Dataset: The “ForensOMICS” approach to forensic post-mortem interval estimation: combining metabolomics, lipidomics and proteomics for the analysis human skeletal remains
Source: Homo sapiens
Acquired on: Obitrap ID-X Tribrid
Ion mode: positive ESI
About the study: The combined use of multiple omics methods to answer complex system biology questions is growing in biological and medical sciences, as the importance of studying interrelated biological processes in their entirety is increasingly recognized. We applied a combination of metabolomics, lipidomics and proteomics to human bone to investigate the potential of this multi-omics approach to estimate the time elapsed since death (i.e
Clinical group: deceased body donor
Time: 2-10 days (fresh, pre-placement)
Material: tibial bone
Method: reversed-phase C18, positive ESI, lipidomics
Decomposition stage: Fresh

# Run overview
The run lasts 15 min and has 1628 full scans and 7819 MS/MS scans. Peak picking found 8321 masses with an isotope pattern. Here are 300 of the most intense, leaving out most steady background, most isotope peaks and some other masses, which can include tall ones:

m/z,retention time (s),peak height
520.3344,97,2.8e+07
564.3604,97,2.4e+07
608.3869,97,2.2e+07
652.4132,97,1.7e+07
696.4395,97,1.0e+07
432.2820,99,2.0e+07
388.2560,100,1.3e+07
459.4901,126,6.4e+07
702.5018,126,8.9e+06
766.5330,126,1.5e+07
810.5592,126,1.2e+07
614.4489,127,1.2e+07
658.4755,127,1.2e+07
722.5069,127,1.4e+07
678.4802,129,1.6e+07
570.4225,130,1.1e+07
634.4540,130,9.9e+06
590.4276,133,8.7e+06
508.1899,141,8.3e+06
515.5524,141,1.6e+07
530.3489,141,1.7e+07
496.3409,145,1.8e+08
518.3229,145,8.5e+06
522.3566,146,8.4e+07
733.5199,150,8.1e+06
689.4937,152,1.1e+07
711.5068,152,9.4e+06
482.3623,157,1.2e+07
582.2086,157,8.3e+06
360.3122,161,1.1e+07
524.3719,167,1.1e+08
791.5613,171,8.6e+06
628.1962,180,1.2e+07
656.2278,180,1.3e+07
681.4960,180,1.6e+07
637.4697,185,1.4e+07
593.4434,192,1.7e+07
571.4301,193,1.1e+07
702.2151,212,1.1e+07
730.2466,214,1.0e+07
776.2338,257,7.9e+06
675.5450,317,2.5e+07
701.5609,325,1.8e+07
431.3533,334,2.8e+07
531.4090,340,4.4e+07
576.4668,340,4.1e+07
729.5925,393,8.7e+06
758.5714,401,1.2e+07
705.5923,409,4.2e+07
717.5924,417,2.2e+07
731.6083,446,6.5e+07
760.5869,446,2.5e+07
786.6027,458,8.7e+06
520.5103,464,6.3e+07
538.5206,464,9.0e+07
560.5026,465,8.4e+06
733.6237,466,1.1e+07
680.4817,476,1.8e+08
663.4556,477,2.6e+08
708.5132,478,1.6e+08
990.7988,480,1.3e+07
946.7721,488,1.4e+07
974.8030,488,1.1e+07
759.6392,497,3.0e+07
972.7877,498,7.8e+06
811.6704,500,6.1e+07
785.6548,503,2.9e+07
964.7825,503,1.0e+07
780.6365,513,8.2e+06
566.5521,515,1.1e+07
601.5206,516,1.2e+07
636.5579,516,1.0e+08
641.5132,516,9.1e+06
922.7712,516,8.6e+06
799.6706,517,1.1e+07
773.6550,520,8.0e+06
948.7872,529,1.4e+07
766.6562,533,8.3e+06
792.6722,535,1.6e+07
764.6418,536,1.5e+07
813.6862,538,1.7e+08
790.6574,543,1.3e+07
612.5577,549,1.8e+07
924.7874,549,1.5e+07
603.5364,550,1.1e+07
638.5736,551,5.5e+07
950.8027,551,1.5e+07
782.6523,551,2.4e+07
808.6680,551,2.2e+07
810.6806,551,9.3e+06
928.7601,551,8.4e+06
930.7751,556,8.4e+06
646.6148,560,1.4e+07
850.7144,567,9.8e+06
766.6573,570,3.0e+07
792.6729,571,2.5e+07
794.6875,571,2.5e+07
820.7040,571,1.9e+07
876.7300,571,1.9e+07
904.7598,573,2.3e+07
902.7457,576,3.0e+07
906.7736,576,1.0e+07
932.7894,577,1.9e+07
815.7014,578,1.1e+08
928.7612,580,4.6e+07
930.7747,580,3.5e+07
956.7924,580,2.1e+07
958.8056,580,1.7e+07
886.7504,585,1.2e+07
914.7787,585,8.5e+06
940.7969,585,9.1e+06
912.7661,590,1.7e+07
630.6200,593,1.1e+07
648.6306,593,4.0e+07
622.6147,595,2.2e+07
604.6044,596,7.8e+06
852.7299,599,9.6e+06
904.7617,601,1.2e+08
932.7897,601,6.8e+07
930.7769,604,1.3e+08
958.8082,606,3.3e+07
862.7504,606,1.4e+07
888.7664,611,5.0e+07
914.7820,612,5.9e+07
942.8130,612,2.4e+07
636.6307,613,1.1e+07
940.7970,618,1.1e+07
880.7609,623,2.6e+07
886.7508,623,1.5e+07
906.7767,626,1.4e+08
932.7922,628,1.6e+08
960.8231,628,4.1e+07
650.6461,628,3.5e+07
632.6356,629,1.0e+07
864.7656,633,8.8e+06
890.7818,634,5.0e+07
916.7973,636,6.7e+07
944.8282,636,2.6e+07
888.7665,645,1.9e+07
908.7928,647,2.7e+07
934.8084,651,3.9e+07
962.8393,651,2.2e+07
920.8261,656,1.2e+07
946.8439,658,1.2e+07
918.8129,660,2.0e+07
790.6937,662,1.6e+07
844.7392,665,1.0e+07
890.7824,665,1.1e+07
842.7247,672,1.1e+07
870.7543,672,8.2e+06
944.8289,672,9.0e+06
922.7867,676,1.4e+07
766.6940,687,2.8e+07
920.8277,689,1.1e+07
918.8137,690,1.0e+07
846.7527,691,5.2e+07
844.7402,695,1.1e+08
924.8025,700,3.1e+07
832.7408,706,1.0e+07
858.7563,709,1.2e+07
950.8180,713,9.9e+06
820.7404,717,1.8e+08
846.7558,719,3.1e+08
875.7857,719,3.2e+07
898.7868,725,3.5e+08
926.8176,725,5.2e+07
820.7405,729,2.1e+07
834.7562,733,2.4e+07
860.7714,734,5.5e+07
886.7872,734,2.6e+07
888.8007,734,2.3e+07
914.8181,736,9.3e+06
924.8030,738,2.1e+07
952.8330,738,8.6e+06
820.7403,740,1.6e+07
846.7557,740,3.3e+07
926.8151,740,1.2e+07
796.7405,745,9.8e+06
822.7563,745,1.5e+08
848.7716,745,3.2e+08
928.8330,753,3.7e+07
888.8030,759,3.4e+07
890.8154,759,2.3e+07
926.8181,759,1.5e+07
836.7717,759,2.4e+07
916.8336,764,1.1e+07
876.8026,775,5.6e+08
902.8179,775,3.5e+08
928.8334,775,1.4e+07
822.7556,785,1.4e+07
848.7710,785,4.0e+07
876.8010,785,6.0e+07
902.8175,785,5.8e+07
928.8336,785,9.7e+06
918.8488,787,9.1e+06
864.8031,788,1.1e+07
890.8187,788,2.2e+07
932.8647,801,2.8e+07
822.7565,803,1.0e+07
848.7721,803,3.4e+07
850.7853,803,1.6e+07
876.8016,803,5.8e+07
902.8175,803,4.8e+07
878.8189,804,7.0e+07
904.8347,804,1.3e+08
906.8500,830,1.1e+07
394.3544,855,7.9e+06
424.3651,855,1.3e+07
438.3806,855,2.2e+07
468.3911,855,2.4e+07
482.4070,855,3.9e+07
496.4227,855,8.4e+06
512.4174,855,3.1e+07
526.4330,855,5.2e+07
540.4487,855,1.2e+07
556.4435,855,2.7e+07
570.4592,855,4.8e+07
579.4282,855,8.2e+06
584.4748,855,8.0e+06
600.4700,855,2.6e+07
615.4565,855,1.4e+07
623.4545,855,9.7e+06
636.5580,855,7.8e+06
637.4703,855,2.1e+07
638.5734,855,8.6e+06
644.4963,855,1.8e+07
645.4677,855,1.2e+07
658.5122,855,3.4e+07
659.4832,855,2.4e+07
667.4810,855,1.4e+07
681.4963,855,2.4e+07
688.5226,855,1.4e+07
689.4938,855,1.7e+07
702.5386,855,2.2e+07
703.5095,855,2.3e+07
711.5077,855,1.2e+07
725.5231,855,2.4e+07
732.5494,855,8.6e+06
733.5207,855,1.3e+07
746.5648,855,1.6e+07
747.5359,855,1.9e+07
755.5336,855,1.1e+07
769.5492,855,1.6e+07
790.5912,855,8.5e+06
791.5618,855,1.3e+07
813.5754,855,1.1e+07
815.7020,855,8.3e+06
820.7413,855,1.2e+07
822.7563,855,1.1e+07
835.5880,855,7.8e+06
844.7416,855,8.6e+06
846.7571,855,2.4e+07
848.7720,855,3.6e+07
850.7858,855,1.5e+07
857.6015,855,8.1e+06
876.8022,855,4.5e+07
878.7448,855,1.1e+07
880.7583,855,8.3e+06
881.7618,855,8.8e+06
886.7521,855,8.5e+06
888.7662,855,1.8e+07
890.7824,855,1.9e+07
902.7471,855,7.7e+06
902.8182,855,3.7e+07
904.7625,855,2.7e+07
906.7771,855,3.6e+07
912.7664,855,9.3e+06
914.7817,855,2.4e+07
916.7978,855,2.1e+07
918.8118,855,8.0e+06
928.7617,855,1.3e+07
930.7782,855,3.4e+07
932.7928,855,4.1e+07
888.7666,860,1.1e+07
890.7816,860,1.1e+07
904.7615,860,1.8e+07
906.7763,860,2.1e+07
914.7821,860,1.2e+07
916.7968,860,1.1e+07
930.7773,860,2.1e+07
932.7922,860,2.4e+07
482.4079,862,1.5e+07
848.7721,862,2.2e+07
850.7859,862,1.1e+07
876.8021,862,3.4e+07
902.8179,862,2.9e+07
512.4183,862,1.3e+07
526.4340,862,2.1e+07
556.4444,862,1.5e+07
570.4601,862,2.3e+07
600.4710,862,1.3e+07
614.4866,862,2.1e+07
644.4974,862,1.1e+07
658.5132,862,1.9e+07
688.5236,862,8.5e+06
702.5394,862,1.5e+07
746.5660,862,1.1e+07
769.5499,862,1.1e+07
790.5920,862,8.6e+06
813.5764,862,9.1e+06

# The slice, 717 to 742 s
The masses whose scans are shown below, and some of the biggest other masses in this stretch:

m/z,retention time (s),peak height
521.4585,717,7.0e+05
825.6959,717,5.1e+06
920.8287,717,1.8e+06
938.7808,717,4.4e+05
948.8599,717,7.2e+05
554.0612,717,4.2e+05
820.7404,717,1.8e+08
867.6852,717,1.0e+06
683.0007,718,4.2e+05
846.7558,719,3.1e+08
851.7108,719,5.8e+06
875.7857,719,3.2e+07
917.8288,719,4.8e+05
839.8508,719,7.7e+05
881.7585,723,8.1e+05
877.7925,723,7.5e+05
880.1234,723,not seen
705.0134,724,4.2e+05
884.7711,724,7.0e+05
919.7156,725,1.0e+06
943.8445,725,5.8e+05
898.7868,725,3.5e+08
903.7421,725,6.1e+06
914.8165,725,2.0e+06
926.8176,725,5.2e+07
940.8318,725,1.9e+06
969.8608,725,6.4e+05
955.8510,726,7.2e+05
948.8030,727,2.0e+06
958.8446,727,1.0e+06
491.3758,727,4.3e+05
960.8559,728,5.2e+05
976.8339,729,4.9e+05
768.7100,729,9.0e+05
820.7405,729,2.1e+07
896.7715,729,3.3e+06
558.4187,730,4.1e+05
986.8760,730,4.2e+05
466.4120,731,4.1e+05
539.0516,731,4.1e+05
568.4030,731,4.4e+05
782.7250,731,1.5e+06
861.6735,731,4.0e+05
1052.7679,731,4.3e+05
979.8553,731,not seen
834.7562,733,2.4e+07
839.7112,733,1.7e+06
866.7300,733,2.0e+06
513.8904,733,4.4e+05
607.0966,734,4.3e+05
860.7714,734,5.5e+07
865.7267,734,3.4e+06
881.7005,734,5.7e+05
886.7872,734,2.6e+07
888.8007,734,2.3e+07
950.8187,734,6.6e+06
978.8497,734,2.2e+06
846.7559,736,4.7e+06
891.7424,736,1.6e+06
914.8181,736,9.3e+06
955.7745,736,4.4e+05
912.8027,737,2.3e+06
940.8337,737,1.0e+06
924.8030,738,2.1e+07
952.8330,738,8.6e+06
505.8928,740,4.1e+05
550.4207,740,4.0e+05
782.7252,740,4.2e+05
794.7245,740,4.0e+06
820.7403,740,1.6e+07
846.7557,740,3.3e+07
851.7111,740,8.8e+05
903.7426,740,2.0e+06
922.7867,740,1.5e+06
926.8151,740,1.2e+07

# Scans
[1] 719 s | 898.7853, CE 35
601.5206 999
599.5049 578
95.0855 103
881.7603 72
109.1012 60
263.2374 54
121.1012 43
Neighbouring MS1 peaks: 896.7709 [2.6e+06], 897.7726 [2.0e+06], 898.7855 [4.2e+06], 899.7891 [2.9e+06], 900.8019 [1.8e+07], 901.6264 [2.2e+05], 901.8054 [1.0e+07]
Fragments: 601.5206 C39H69O4+, 599.5049 C39H67O4+. triacylglycerol; TG 54:5; C57H100O6; [M+NH4]+. Sum composition; the individual chains are not resolved.

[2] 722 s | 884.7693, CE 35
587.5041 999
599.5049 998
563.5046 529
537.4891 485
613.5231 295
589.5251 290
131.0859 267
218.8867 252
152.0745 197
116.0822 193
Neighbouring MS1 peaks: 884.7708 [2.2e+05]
Fragment formulas: 599.5049 C39H67O4+, 587.5041 C38H67O4+. Likely formula C56H98O6 ([M+NH4]+, ion C56H102NO6+). Likely class: Glycerolipids.

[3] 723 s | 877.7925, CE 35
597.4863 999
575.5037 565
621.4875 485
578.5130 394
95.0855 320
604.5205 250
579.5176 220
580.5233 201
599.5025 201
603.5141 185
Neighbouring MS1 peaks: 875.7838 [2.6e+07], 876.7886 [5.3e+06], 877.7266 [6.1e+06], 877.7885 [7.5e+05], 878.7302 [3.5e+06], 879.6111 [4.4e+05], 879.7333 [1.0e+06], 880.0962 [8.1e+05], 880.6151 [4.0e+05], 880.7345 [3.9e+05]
Low-mass fragments fit 95.0855 C7H11+. The spectrum may be mixed.

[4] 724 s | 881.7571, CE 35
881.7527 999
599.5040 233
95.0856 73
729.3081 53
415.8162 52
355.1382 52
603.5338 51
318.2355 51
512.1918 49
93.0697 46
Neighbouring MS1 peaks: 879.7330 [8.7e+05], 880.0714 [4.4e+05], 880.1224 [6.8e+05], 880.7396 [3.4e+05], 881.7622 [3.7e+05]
Low-mass fragments fit 95.0856 C7H11+, 93.0697 C7H9+.

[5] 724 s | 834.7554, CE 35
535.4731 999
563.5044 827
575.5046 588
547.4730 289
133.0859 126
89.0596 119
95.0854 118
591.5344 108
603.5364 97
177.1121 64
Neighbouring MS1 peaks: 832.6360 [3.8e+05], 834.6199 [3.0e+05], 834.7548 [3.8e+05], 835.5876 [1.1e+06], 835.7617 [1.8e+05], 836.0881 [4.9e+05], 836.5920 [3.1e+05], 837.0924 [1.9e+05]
Fragments: 575.5046 C37H67O4+, 563.5044 C36H67O4+, 547.4730 C35H63O4+, 535.4731 C34H63O4+. Level 3: TG 49:2 | C52H96O6 | [M+NH4]+. Only the total of carbons and double bonds is known.

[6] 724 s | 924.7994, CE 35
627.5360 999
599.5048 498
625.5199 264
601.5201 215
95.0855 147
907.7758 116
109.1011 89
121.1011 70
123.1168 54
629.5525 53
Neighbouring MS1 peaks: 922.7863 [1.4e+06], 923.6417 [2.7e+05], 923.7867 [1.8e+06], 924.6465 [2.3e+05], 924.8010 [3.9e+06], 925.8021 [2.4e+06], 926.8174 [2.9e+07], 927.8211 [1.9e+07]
Peaks explained: 627.5360 C41H71O4+, 599.5048 C39H67O4+. triacylglycerol; TG 56:6; C59H102O6; [M+NH4]+.

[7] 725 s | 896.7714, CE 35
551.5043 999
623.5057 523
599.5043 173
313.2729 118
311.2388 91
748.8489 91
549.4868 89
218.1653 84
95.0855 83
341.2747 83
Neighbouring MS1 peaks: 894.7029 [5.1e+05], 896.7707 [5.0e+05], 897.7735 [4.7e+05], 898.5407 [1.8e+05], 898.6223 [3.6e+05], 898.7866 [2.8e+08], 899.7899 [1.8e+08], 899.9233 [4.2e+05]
Fragments: 623.5057 C41H67O4+, 599.5043 C39H67O4+, 551.5043 C35H67O4+, 313.2729 C19H37O3+. triacylglycerol; TG 54:6; C57H98O6; [M+NH4]+.

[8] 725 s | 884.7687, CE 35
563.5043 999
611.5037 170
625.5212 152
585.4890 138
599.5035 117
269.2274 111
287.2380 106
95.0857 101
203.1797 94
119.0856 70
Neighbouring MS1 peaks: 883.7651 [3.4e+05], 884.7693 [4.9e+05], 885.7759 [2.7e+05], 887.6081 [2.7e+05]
Peaks explained: 625.5212 C41H69O4+, 611.5037 C40H67O4+, 599.5035 C39H67O4+, 585.4890 C38H65O4+, 563.5043 C36H67O4+, 269.2274 C20H29+. triacylglycerol; TG 53:5; C56H98O6; [M+NH4]+.

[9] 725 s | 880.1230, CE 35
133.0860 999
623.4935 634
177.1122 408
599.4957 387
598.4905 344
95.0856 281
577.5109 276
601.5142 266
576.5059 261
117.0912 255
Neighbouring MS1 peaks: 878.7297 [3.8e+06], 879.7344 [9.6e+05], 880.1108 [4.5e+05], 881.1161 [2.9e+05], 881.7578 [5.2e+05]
Low-mass fragments fit 117.0912 C6H13O2+, 95.0856 C7H11+.

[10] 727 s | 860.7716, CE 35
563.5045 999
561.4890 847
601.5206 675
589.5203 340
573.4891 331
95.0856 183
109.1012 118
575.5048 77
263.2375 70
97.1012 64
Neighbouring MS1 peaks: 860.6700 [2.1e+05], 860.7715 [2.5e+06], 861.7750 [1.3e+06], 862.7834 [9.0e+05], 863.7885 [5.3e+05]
Assigned product ions: 601.5206 C39H69O4+, 563.5045 C36H67O4+, 561.4890 C36H65O4+. Level 3: TG 51:3 | C54H98O6 | [M+NH4]+.

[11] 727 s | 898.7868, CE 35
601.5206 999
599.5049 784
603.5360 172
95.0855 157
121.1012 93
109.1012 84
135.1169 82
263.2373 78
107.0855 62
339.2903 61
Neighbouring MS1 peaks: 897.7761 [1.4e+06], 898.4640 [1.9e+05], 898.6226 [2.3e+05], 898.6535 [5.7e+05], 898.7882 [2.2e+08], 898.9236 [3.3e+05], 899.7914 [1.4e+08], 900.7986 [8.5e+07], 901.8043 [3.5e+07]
Peaks explained: 603.5360 C39H71O4+, 601.5206 C39H69O4+, 599.5049 C39H67O4+, 95.0855 C7H11+. Level 3: TG 54:5 | C57H100O6 | [M+NH4]+. Sum composition; the individual chains are not resolved.

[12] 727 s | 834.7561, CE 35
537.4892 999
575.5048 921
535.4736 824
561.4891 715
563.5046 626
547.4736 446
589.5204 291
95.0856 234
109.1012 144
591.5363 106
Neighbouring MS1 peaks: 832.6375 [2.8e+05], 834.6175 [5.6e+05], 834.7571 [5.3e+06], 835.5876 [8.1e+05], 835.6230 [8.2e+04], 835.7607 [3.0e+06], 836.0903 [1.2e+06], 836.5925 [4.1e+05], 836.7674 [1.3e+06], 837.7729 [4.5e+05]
Assigned product ions: 575.5048 C37H67O4+, 563.5046 C36H67O4+, 561.4891 C36H65O4+, 547.4736 C35H63O4+, 537.4892 C34H65O4+, 535.4736 C34H63O4+. triacylglycerol; TG 49:2; C52H96O6; [M+NH4]+.

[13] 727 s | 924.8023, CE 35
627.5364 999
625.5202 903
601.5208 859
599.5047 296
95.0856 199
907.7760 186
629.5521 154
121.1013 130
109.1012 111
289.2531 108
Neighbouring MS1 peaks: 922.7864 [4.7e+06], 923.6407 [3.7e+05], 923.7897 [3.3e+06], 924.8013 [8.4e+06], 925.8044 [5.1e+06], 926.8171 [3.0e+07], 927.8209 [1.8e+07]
Assigned ions: 627.5364 C41H71O4+, 625.5202 C41H69O4+. Lipid: TG 56:6 (C59H102O6, [M+NH4]+).

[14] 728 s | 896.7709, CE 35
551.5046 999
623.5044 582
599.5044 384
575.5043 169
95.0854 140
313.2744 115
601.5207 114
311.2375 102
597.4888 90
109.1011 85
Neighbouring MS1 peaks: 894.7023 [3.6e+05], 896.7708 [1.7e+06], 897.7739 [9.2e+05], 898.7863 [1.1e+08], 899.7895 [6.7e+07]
Assigned product ions: 623.5044 C41H67O4+, 551.5046 C35H67O4+. [M+NH4]+ of TG 54:6, C57H98O6 (rule-based lipid annotation). Only the total of carbons and double bonds is known.

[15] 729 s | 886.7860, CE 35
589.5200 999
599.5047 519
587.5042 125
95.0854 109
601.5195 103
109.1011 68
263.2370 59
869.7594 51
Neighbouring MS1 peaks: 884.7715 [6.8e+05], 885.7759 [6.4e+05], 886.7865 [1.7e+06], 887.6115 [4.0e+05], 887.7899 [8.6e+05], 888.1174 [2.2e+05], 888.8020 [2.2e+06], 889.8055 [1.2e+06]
[M+NH4]+ of TG 53:4, C56H100O6 (rule-based lipid annotation). Sum composition; the individual chains are not resolved.

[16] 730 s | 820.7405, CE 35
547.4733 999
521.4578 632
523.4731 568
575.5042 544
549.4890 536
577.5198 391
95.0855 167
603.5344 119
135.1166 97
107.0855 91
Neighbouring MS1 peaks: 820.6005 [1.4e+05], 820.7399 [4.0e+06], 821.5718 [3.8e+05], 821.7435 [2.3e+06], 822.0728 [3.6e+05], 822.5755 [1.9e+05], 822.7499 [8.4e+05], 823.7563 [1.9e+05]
Peaks explained: 547.4733 C35H63O4+, 523.4731 C33H63O4+, 521.4578 C33H61O4+. [M+NH4]+ of TG 48:2, C51H94O6 (rule-based lipid annotation). Sum composition; the individual chains are not resolved.

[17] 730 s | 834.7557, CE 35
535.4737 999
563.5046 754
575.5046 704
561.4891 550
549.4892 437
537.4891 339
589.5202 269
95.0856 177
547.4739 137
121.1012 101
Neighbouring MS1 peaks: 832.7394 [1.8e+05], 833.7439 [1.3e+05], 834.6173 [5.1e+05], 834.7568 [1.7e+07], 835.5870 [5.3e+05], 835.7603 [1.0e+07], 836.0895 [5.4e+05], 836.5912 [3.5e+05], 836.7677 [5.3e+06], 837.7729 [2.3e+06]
Fragment formulas: 575.5046 C37H67O4+, 563.5046 C36H67O4+, 561.4891 C36H65O4+, 535.4737 C34H63O4+. [M+NH4]+ of TG 49:2, C52H96O6 (rule-based lipid annotation). Only the total of carbons and double bonds is known.

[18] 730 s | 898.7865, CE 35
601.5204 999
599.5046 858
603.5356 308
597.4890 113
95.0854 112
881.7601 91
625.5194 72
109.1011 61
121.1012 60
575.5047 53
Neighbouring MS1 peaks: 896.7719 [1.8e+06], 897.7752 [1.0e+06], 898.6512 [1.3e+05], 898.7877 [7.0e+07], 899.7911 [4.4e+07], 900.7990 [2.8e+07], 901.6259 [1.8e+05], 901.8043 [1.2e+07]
Fragments: 601.5204 C39H69O4+, 599.5046 C39H67O4+. triacylglycerol; TG 54:5; C57H100O6; [M+NH4]+.

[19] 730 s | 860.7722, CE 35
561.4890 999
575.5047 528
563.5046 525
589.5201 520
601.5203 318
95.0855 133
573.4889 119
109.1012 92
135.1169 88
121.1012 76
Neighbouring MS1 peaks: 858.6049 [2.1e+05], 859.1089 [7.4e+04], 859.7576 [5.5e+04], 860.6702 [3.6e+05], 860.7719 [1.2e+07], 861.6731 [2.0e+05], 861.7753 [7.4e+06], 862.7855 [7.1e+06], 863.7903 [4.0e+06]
Peaks explained: 575.5047 C37H67O4+, 563.5046 C36H67O4+, 561.4890 C36H65O4+. [M+NH4]+ of TG 51:3, C54H98O6 (rule-based lipid annotation). Only the total of carbons and double bonds is known.

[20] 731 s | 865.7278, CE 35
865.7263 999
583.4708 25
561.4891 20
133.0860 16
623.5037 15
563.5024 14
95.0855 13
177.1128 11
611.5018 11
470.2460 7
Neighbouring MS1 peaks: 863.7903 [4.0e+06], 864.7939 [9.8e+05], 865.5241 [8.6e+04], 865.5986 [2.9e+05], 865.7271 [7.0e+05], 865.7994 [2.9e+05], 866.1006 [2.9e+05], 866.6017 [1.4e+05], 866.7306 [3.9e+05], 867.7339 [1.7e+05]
Elutes with scan 10, and together they fit one molecule, C54H98O6, as [M+NH4]+ there and [M+Na]+ here. So this ion is probably C54H98NaO6+.

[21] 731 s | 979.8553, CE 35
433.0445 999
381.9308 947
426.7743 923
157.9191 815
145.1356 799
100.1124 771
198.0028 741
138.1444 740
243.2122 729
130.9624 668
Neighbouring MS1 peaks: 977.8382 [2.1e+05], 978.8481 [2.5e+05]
Best ion formula, uncertain: C63H112NO6+. What was isolated is the M+1 isotope of that ion.

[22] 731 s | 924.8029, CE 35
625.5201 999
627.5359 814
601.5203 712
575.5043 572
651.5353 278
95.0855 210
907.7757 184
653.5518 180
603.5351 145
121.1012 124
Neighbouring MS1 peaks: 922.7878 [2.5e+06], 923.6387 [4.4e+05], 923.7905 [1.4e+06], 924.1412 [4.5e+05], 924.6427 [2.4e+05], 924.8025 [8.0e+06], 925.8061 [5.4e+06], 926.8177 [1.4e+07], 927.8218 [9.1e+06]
Assigned ions: 627.5359 C41H71O4+, 625.5201 C41H69O4+, 601.5203 C39H69O4+. [M+NH4]+ of TG 56:6, C59H102O6 (rule-based lipid annotation). Only the total of carbons and double bonds is known.

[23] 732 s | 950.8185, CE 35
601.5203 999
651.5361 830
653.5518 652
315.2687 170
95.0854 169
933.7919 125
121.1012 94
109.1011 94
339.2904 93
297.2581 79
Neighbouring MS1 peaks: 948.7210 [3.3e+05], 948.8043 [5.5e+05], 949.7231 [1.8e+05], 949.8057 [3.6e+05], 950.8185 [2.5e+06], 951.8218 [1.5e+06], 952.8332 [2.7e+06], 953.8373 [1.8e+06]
Fragment formulas: 653.5518 C43H73O4+, 651.5361 C43H71O4+, 601.5203 C39H69O4+, 315.2687 C22H35O+. Level 3: TG 58:7 | C61H104O6 | [M+NH4]+.

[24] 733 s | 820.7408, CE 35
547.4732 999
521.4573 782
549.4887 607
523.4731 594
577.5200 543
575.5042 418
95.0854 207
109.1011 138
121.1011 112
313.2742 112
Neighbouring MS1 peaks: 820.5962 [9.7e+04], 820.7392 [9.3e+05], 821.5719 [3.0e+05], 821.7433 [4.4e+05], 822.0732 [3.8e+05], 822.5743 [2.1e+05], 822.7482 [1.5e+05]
Fragment formulas: 549.4887 C35H65O4+, 547.4732 C35H63O4+, 523.4731 C33H63O4+, 521.4573 C33H61O4+. Lipid: TG 48:2 (C51H94O6, [M+NH4]+).

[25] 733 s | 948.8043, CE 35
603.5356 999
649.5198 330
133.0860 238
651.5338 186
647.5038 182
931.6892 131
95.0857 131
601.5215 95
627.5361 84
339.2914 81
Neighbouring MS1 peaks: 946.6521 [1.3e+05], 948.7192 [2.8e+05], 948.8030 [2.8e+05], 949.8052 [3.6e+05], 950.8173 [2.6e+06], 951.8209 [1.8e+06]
Assigned product ions: 651.5338 C43H71O4+, 649.5198 C43H69O4+, 603.5356 C39H71O4+. Likely formula C61H102O6 ([M+NH4]+, ion C61H106NO6+). Likely class: Glycerolipids.

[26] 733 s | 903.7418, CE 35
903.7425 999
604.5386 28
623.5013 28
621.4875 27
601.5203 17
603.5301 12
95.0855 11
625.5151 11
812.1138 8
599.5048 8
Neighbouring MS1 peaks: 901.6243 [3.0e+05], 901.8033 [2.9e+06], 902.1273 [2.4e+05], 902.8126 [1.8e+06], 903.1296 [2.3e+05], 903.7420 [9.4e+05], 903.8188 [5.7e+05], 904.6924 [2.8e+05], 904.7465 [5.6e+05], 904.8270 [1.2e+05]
This mass peaks at the same time as that of scan 1, and together they fit one molecule, C57H100O6, as [M+NH4]+ there and [M+Na]+ here. The ion is then C57H100NaO6+.

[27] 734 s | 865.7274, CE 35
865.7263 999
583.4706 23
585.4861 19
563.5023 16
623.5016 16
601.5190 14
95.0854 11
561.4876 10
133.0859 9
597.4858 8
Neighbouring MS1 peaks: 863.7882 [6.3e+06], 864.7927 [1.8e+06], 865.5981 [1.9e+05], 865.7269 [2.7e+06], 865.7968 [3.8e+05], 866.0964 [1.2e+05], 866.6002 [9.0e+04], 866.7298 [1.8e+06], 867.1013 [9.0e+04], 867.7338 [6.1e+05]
Comes out with scan 10, and together they fit one molecule, C54H98O6, as [M+NH4]+ there and [M+Na]+ here. So this ion is probably C54H98NaO6+.

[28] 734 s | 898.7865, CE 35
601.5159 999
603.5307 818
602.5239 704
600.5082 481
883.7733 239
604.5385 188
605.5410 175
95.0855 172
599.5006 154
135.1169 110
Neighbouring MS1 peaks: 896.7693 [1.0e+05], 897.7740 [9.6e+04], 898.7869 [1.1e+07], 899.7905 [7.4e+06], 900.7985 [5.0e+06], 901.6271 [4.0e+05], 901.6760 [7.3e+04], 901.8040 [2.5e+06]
Assigned ions: 135.1169 C10H15+, 95.0855 C7H11+. Lipid: TG 54:5 (C57H100O6, [M+NH4]+).

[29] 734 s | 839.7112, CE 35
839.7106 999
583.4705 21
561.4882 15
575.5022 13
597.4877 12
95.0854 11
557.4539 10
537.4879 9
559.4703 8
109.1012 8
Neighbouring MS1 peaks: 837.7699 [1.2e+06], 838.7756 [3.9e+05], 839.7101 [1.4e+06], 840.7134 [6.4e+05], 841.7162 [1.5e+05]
Elutes with scan 5, and together they fit one molecule, C52H96O6, as [M+NH4]+ there and [M+Na]+ here. That would make the ion C52H96NaO6+.

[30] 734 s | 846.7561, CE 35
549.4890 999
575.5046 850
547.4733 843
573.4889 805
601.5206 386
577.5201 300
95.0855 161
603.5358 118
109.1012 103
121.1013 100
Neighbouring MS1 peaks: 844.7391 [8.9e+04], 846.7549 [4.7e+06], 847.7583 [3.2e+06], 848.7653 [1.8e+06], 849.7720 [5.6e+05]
Fragments: 575.5046 C37H67O4+, 549.4890 C35H65O4+. [M+NH4]+ of TG 50:3, C53H96O6 (rule-based lipid annotation). Sum composition; the individual chains are not resolved.

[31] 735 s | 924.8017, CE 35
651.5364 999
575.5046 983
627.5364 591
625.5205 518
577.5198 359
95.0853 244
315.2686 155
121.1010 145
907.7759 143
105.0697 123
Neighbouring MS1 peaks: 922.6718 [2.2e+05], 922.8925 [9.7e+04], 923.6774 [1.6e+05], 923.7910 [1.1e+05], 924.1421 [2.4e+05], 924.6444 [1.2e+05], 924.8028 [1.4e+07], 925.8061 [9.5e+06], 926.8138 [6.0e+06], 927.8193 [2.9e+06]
Fragments: 651.5364 C43H71O4+, 627.5364 C41H71O4+, 625.5205 C41H69O4+, 577.5198 C37H69O4+, 575.5046 C37H67O4+, 95.0853 C7H11+. triacylglycerol; TG 56:6; C59H102O6; [M+NH4]+. Only the total of carbons and double bonds is known.

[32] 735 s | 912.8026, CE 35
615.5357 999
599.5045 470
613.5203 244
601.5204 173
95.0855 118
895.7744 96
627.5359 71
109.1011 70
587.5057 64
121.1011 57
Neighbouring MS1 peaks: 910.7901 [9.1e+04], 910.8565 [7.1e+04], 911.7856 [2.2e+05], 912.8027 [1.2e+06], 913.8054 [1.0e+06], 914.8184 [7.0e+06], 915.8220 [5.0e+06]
Assigned ions: 615.5357 C40H71O4+, 613.5203 C40H69O4+, 601.5204 C39H69O4+, 599.5045 C39H67O4+. Lipid: TG 55:5 (C58H102O6, [M+NH4]+).

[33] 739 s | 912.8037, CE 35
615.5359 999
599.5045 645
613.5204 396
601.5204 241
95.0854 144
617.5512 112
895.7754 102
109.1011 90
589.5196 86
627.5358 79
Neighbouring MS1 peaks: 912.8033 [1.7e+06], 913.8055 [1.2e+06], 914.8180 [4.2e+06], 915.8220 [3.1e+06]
Lipid: TG 55:5 (C58H102O6, [M+NH4]+). Sum composition; the individual chains are not resolved.

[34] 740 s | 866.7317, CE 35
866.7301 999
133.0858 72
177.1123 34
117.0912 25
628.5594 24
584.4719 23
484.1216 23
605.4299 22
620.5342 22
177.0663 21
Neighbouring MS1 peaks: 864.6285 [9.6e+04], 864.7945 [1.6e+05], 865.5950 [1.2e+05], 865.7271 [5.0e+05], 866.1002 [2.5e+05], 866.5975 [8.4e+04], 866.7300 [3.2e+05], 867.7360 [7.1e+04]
The ion is C54H98NaO6+. What was isolated is the M+1 isotope of that ion. The spectrum may be mixed.

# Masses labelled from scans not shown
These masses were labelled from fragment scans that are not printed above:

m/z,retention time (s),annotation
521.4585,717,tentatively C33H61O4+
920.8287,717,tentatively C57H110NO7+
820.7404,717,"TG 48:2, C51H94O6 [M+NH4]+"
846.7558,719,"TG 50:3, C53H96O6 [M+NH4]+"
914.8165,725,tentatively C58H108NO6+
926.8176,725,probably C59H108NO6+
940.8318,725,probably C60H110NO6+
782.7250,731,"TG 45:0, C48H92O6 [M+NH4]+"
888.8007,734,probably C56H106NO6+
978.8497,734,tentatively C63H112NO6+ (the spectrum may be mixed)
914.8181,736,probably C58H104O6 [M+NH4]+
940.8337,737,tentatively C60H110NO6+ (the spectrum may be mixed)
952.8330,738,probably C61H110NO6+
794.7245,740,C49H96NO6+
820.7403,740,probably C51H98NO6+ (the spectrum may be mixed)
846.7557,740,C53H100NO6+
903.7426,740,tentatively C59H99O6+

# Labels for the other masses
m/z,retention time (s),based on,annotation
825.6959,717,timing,probably [M+Na]+ of the molecule that gives 820.7404 (TG 48:2)
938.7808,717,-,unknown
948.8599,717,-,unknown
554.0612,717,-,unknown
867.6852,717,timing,probably [M+K]+ of the molecule that gives 846.7558 (TG 50:3)
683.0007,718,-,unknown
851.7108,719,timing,probably [M+Na]+ of the molecule that gives 846.7558 (TG 50:3)
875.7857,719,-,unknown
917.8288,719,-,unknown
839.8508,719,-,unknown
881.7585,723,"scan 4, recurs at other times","unknown (perhaps background, or a peak's tail)"
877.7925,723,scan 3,unknown
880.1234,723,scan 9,unknown
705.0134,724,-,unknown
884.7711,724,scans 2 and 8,"TG 53:5, C56H98O6 [M+NH4]+"
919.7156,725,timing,probably [M+K]+ of the molecule that gives 898.7868 (TG 54:5)
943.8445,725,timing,probably [M+NH4]+ of the molecule that gives 926.8176 (C59H107NO6)
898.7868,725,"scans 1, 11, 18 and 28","TG 54:5, C57H100O6 [M+NH4]+"
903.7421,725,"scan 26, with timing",probably [M+Na]+ of the molecule that gives 898.7868 (TG 54:5)
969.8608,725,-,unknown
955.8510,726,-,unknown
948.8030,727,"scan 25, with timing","probably C61H102O6 [M+NH4]+, though it may just be [M+Na]+ of the molecule that gives 926.8176 (C59H107NO6)"
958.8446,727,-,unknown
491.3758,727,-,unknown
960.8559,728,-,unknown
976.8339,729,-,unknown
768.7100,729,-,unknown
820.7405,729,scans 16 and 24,"TG 48:2, C51H94O6 [M+NH4]+"
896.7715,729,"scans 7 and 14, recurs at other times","TG 54:6, C57H98O6 [M+NH4]+ (perhaps background, or a peak's tail)"
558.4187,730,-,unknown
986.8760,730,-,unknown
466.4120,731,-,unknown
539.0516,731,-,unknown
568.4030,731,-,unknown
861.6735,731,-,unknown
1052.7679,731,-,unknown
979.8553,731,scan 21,"perhaps an isotope peak of C63H112NO6+ (not in the survey scan, so doubtful)"
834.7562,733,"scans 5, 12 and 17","TG 49:2, C52H96O6 [M+NH4]+"
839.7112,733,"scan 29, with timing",probably [M+Na]+ of the molecule that gives 834.7562 (TG 49:2)
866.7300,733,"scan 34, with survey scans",probably an isotope peak of 865.7267
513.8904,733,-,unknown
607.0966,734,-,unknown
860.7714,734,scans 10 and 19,"TG 51:3, C54H98O6 [M+NH4]+"
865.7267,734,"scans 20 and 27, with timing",probably [M+Na]+ of the molecule that gives 860.7714 (TG 51:3)
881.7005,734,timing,probably [M+K]+ of the molecule that gives 860.7714 (TG 51:3)
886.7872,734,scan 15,"TG 53:4, C56H100O6 [M+NH4]+"
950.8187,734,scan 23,"TG 58:7, C61H104O6 [M+NH4]+"
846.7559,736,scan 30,"TG 50:3, C53H96O6 [M+NH4]+"
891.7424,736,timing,probably [M+Na]+ of the molecule that gives 886.7872 (TG 53:4)
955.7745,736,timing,probably [M+Na]+ of the molecule that gives 950.8187 (TG 58:7)
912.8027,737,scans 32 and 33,"TG 55:5, C58H102O6 [M+NH4]+"
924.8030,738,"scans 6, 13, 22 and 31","TG 56:6, C59H102O6 [M+NH4]+"
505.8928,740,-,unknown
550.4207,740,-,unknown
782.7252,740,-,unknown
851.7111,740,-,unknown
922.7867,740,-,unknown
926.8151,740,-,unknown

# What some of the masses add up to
- At 717 s, 2 masses probably come from one molecule, TG 48:2 (C51H94O6): 820.7404 [M+NH4]+ and 825.6959 [M+Na]+.
- At 719 s, 3 masses probably come from one molecule, TG 50:3 (C53H96O6): 846.7558 [M+NH4]+, 851.7108 [M+Na]+ and 867.6852 [M+K]+.
- At 725 s, 3 masses probably come from one molecule, TG 54:5 (C57H100O6): 898.7868 [M+NH4]+, 903.7421 [M+Na]+ and 919.7156 [M+K]+.
- At 725 s, 2 masses probably come from one molecule, C59H107NO6: 926.8176 [M+H]+ and 943.8445 [M+NH4]+.
- At 733 s, 2 masses probably come from one molecule, TG 49:2 (C52H96O6): 834.7562 [M+NH4]+ and 839.7112 [M+Na]+.
- At 734 s, 3 masses probably come from one molecule, TG 51:3 (C54H98O6): 860.7714 [M+NH4]+, 865.7267 [M+Na]+ and 881.7005 [M+K]+.
- At 734 s, 2 masses probably come from one molecule, TG 53:4 (C56H100O6): 886.7872 [M+NH4]+ and 891.7424 [M+Na]+.
- At 734 s, 2 masses probably come from one molecule, TG 58:7 (C61H104O6): 950.8187 [M+NH4]+ and 955.7745 [M+Na]+.